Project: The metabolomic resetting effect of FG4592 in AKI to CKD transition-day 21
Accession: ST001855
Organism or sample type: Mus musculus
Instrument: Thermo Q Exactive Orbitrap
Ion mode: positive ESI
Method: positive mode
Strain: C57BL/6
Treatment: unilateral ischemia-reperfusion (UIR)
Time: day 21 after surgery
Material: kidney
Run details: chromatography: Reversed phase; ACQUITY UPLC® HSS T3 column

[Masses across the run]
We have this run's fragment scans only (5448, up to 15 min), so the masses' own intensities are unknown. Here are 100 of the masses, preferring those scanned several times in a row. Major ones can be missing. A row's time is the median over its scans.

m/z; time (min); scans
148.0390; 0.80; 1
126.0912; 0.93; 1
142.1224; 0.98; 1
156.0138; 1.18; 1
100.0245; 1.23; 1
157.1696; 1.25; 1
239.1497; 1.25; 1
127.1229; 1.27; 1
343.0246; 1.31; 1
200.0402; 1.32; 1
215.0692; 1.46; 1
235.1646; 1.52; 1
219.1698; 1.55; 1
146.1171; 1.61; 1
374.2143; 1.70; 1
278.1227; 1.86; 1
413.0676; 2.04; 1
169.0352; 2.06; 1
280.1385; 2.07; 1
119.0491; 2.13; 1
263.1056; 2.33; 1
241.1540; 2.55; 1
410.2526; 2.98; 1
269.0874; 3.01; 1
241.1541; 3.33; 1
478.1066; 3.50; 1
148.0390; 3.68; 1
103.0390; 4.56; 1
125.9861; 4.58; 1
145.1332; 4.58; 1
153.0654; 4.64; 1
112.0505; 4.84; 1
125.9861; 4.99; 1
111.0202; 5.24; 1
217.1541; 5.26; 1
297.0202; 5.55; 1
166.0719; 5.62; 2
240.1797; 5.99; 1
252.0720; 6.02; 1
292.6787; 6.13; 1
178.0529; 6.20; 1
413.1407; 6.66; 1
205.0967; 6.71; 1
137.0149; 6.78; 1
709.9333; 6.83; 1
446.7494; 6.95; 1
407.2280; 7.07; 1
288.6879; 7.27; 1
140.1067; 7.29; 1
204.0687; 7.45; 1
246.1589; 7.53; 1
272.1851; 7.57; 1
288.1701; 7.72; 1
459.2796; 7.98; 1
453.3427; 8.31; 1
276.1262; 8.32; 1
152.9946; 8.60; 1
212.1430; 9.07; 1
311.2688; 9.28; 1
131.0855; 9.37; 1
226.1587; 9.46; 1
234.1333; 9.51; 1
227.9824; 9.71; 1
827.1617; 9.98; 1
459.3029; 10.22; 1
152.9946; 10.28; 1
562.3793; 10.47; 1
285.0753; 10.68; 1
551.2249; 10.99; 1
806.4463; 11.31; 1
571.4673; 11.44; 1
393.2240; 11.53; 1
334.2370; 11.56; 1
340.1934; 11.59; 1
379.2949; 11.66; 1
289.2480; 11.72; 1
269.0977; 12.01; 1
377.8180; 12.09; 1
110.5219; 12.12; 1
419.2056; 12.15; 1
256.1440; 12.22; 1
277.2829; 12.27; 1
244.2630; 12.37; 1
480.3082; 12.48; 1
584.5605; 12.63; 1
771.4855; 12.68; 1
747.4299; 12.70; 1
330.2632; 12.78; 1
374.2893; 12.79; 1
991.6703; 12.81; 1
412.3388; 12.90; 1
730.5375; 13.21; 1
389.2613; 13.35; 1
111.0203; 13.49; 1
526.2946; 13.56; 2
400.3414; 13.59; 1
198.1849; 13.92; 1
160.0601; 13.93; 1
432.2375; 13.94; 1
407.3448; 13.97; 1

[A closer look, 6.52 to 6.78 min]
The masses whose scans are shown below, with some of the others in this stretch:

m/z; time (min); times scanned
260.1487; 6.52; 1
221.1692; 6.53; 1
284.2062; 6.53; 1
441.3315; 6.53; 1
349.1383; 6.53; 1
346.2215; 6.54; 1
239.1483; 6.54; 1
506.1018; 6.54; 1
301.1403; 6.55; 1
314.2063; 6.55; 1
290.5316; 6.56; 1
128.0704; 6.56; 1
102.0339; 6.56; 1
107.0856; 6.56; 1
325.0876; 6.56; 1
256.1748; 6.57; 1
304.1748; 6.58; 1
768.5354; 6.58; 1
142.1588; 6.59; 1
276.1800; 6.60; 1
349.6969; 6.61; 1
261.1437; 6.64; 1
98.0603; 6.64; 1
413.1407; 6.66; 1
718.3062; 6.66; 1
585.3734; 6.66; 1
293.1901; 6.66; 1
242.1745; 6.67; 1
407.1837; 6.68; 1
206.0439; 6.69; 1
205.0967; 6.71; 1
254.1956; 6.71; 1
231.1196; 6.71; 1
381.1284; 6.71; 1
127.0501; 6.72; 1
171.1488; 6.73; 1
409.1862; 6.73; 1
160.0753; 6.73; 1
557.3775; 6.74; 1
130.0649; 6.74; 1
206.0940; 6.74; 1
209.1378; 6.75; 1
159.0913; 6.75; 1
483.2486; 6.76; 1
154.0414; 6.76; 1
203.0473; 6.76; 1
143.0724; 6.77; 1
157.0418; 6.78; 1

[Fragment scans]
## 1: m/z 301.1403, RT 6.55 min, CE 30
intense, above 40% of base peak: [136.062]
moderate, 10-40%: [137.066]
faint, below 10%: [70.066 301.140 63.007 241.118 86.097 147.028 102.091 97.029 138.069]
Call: The ion is C16H22NaO4+. Another ion of the same compound would help confirm this. Some main peaks are unassigned, so the spectrum may be mixed.

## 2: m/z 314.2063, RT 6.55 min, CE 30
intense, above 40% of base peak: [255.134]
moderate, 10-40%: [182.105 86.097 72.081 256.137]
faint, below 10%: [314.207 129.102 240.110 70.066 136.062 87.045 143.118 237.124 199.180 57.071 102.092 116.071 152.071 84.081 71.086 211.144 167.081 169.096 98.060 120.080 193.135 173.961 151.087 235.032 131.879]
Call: Precursor loses C3H9N to 255.134. Fragments with one fitting formula: 143.118 C7H15N2O+, 129.102 C6H13N2O+, 87.045 C4H7O2+, 86.097 C5H12N+, 72.081 C4H10N+, 70.066 C4H8N+. Candidate ion formulas, none certain: C15H28N3O4+ 0.32.

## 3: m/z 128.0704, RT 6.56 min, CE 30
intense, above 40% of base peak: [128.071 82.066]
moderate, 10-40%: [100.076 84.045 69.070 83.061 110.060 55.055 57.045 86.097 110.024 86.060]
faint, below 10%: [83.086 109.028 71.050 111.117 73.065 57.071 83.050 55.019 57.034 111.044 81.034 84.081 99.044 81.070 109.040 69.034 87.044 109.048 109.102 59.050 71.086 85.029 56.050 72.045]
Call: Best ion formula, uncertain: C6H10NO2+.
Peak assignments:
  55.019 C3H3O+ loss of C3H7NO
  55.055 C4H7+ loss of C2H3NO2
  57.034 C3H5O+ loss of C3H5NO
  57.071 C4H9+ loss of C2HNO2
  69.034 C4H5O+ loss of C2H5NO
  69.070 C5H9+ loss of CHNO2
  71.050 C4H7O+ loss of C2H3NO
  73.065 C4H9O+ loss of C2HNO
  81.034 C5H5O+ loss of CH5NO
  82.066 C5H8N+ loss of CH2O2
  83.050 C5H7O+ loss of CH3NO
  84.045 C4H6NO+ loss of C2H4O
  84.081 C5H10N+ loss of CO2
  86.060 C4H8NO+ loss of C2H2O
  87.044 C4H7O2+ loss of C2H3N
  99.044 C5H7O2+ loss of CH3N
  100.076 C5H10NO+ loss of CO
  110.060 C6H8NO+ loss of H2O
  111.044 C6H7O2+ loss of NH3
  128.071 C6H10NO2+ precursor

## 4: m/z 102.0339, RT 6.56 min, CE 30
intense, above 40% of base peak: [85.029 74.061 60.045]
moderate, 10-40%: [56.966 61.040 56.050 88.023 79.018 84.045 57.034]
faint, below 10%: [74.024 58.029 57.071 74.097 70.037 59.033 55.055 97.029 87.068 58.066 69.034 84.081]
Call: No annotation. The spectrum may be mixed.

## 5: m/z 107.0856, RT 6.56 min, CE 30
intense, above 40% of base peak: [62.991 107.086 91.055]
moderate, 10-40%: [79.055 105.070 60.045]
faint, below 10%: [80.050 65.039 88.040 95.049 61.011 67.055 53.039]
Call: The ion is C8H11+.

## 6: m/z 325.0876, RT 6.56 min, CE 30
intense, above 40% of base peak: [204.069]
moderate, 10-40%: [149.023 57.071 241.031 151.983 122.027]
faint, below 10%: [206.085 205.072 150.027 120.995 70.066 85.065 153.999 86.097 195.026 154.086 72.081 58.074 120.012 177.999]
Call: C11H21N2O5S2+; most likely C11H20N2O5S2 as [M+H]+. No structure assigned.
Peak assignments:
  57.071 C4H9+
  70.066 C4H8N+
  85.065 C5H9O+
  86.097 C5H12N+
  120.995 C3H5O3S+
  122.027 C3H8NO2S+
  149.023 C8H5O3+
  151.983 C3H6NO2S2+
  153.999 C3H8NO2S2+
  204.069 C8H14NO3S+
  206.085 C8H16NO3S+
  241.031 C6H13N2O4S2+ loss of C5H8O
Chance of each structure for C11H20N2O5S2 [M+H]+:
  CCCCC(=O)NC(CSSCC(N)C(=O)O)C(=O)O (in silico), p=0.22
  none of these, p=0.78

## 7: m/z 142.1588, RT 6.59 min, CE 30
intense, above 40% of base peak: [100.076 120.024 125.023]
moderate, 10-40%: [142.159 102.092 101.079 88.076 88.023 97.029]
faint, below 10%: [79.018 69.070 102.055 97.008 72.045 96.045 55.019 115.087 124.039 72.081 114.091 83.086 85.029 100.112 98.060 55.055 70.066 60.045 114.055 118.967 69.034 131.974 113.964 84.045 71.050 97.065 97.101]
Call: Best ion formula, uncertain: C9H20N+. Some main peaks are unassigned, so the spectrum may be mixed. The spectrum may be mixed.

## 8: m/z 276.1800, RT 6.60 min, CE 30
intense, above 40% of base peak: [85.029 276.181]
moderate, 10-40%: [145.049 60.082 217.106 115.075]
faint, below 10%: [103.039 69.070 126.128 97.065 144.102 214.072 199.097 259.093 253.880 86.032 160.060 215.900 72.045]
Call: Fragments are those of a acylcarnitine. Mass fits CAR 6:0;O, C13H25NO5, as [M+H]+.
Peak assignments:
  60.082 C3H10N+
  69.070 C5H9+
  85.029 C4H5O2+
  97.065 C6H9O+
  103.039 C4H7O3+
  115.075 C6H11O2+
  126.128 C8H16N+
  144.102 C7H14NO2+
  145.049 C6H9O4+
  276.181 C13H26NO5+ precursor

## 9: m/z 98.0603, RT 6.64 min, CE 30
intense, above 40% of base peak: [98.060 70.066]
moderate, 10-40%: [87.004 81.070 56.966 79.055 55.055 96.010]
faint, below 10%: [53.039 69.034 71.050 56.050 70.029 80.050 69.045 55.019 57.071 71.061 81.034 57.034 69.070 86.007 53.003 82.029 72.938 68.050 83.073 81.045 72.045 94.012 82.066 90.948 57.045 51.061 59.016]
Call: The ion is C5H8NO+. Possibly formed in the source.
Peak assignments:
  53.039 C4H5+ loss of CH3NO
  55.019 C3H3O+ loss of C2H5N
  55.055 C4H7+ loss of HNCO
  56.050 C3H6N+ loss of C2H2O
  57.034 C3H5O+ loss of C2H3N
  69.034 C4H5O+ loss of CH3N
  70.029 C3H4NO+ loss of C2H4
  70.066 C4H8N+ loss of CO
  71.050 C4H7O+ loss of HCN
  80.050 C5H6N+ loss of H2O
  81.034 C5H5O+ loss of NH3
  98.060 C5H8NO+ precursor

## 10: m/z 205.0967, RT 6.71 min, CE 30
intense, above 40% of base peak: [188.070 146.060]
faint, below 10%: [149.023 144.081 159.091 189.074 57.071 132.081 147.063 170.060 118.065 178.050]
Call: Level 2: Tryptophan | C11H12N2O2 | [M+H]+ | NC(Cc1c[nH]c2ccccc12)C(=O)O Ambiguous: O=C(O)CNCc1c[nH]c2ccccc12 fits too.
Peak assignments:
  118.065 C8H8N+ loss of C3H5NO2
  132.081 C9H10N+ loss of C2H3NO2
  144.081 C10H10N+ loss of CH3NO2
  146.060 C9H8NO+ loss of C2H5NO
  159.091 C10H11N2+ loss of CH2O2
  170.060 C11H8NO+ loss of H2O + NH3
  188.070 C11H10NO2+ loss of NH3

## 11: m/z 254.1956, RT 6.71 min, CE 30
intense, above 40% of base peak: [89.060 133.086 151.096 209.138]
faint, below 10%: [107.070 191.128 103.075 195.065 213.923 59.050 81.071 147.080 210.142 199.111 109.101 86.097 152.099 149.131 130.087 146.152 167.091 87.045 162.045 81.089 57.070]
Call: C11H28NO5+; most likely C11H24O5 as [M+NH4]+. No structure assigned.
Peak assignments:
  89.060 C4H9O2+
  103.075 C5H11O2+
  107.070 C4H11O3+
  133.086 C6H13O3+
  151.096 C6H15O4+
  191.128 C9H19O4+
  209.138 C9H21O5+ loss of C2H7N
Chance of each structure for C11H24O5 [M+NH4]+:
  2-[2-[2-(1-ethoxypropan-2-yloxy)ethoxy]ethoxy]ethanol, CCOCC(C)OCCOCCOCCO, p=0.15
  CCOC(C)COCCOCCOCCO (in silico), p=0.07
  none of these, p=0.78

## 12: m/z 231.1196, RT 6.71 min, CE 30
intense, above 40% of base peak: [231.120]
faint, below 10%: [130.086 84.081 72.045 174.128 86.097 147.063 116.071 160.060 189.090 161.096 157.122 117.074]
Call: Unknown.

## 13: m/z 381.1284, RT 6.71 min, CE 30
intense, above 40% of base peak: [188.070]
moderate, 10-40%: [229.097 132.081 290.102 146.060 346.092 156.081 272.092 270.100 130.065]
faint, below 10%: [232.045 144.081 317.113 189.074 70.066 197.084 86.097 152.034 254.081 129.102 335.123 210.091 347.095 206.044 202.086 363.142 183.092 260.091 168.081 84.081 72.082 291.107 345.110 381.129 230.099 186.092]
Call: C17H21N2O8+; most likely C17H20N2O8 as [M+H]+. No structure assigned.
Peak assignments:
  70.066 C4H8N+
  86.097 C5H12N+
  130.065 C9H8N+
  132.081 C9H10N+
  144.081 C10H10N+
  146.060 C9H8NO+
  152.034 C7H6NO3+
  156.081 C11H10N+
  188.070 C11H10NO2+
  229.097 C13H13N2O2+
  232.045 C8H10NO7+
  270.100 C15H14N2O3+•
  272.092 C15H14NO4+
  317.113 C16H17N2O5+ loss of CH2O2 + H2O
  346.092 C17H16NO7+ loss of H2O + NH3
  381.129 C17H21N2O8+ precursor
Chance of each structure for C17H20N2O8 [M+H]+:
  O=C(O)C(Cc1c[nH]c2ccccc12)NC(=O)C1OC(O)C(O)C(O)C1O (in silico), p=0.06
  NC(Cc1cn(C2OC(C(=O)O)C(O)C(O)C2O)c2ccccc12)C(=O)O (in silico), p=0.04
  none of these, p=0.90

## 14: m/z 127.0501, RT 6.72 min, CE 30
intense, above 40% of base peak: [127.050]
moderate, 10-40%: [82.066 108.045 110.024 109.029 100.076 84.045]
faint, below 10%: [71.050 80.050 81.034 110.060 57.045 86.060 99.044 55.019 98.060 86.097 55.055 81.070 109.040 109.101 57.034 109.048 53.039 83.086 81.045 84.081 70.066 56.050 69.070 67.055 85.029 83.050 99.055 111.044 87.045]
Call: C5H7N2O2+; most likely C5H6N2O2 as [M+H]+. No structure assigned. The spectrum may be mixed.

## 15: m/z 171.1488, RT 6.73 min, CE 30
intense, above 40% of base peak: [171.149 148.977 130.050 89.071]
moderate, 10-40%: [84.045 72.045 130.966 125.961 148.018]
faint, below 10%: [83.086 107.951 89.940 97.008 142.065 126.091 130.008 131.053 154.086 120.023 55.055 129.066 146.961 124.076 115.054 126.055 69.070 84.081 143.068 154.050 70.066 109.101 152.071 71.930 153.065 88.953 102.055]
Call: Best ion formula, uncertain: C9H19N2O+.

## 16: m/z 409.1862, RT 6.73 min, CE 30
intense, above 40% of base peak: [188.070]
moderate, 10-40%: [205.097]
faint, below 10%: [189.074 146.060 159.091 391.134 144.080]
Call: Comes out with scan 10, and together they fit one molecule, C11H12N2O2, as [M+H]+ there and [2M+H]+ here. So this ion is probably C22H25N4O4+.
Peak assignments:
  146.060 C9H8NO+
  188.070 C11H10NO2+
  205.097 C11H13N2O2+

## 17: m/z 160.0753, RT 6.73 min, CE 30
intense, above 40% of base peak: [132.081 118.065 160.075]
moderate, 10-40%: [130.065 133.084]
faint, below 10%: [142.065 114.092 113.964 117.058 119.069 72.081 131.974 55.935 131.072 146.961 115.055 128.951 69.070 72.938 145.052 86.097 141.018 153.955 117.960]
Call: C10H10NO+; most likely C10H9NO as [M+H]+. No structure assigned.
Peak assignments:
  118.065 C8H8N+ loss of C2H2O
  130.065 C9H8N+ loss of CH2O
  132.081 C9H10N+ loss of CO
  142.065 C10H8N+ loss of H2O
  160.075 C10H10NO+ precursor
Chance of each structure for C10H9NO [M+H]+:
  Indole-3-acetaldehyde, O=CCc1c[nH]c2ccccc12, p=0.28
  none of these, p=0.72

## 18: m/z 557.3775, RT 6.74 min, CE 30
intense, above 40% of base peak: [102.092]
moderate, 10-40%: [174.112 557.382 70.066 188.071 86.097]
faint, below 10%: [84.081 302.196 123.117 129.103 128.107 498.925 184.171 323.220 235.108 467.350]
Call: Fragments with one fitting formula: 102.092 C5H12NO+, 86.097 C5H12N+, 84.081 C5H10N+, 70.066 C4H8N+.

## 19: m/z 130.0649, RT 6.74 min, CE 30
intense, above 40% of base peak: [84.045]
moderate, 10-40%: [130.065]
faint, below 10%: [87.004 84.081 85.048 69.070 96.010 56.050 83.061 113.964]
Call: Best ion formula, uncertain: C9H8N+. Possibly formed in the source. Some main peaks are unassigned, so the spectrum may be mixed. The spectrum may be mixed.

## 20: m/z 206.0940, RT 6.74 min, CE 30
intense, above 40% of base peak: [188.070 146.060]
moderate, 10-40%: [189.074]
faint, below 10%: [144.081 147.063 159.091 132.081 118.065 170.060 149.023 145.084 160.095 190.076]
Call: Fragments with one fitting formula: 159.091 C10H11N2+, 144.081 C10H10N+. The spectrum may be mixed.

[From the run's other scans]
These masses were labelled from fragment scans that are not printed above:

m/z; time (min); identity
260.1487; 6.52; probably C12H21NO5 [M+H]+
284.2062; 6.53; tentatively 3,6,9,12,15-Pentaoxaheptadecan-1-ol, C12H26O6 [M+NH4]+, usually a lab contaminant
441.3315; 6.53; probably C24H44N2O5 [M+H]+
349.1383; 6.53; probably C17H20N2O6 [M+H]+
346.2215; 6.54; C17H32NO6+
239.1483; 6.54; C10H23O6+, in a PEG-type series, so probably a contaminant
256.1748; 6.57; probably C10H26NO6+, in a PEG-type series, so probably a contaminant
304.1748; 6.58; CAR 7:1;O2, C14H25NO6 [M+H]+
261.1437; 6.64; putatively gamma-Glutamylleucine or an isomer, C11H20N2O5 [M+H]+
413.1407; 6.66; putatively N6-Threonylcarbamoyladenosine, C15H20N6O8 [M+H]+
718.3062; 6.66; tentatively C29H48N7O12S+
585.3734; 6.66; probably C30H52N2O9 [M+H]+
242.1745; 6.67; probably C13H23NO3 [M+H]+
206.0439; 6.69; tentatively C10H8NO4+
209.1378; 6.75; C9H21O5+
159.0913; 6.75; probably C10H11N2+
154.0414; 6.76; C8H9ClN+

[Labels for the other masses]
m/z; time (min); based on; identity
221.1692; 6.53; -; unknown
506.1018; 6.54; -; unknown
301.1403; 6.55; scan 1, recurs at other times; probably C16H22NaO4+ (the spectrum may be mixed) (perhaps background, or a peak's tail)
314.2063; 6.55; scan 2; unknown
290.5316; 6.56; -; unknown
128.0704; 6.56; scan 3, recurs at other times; tentatively C6H10NO2+ (perhaps background, or a peak's tail)
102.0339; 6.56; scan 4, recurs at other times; unknown (perhaps background, or a peak's tail)
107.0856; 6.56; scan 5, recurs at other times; probably C8H11+ (perhaps background, or a peak's tail)
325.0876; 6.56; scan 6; probably C11H20N2O5S2 [M+H]+
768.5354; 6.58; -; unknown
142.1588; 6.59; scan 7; tentatively C9H20N+ (the spectrum may be mixed)
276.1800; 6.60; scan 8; CAR 6:0;O, C13H25NO5 [M+H]+
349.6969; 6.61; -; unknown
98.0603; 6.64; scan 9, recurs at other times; probably C5H8NO+ (perhaps background, or a peak's tail)
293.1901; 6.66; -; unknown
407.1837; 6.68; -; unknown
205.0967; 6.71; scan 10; putatively Tryptophan or an isomer, C11H12N2O2 [M+H]+
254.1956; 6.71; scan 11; probably C11H24O5 [M+NH4]+
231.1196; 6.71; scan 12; unknown
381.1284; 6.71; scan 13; probably C17H20N2O8 [M+H]+
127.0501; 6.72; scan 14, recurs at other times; probably C5H6N2O2 [M+H]+ (the spectrum may be mixed) (perhaps background, or a peak's tail)
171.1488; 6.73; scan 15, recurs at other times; tentatively C9H19N2O+ (perhaps background, or a peak's tail)
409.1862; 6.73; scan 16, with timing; probably [2M+H]+ of the molecule that gives 205.0967 (putatively Tryptophan or an isomer)
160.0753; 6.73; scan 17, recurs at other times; probably C10H9NO [M+H]+ (perhaps background, or a peak's tail)
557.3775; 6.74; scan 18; unknown
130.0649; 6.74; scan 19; tentatively C9H8N+ (the spectrum may be mixed)
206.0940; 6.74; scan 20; unknown
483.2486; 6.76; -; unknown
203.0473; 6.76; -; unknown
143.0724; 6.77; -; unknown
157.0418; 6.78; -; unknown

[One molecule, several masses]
- At 6.71 min, 2 masses probably come from one molecule, putatively Tryptophan or an isomer (C11H12N2O2): 205.0967 [M+H]+ and 409.1862 [2M+H]+.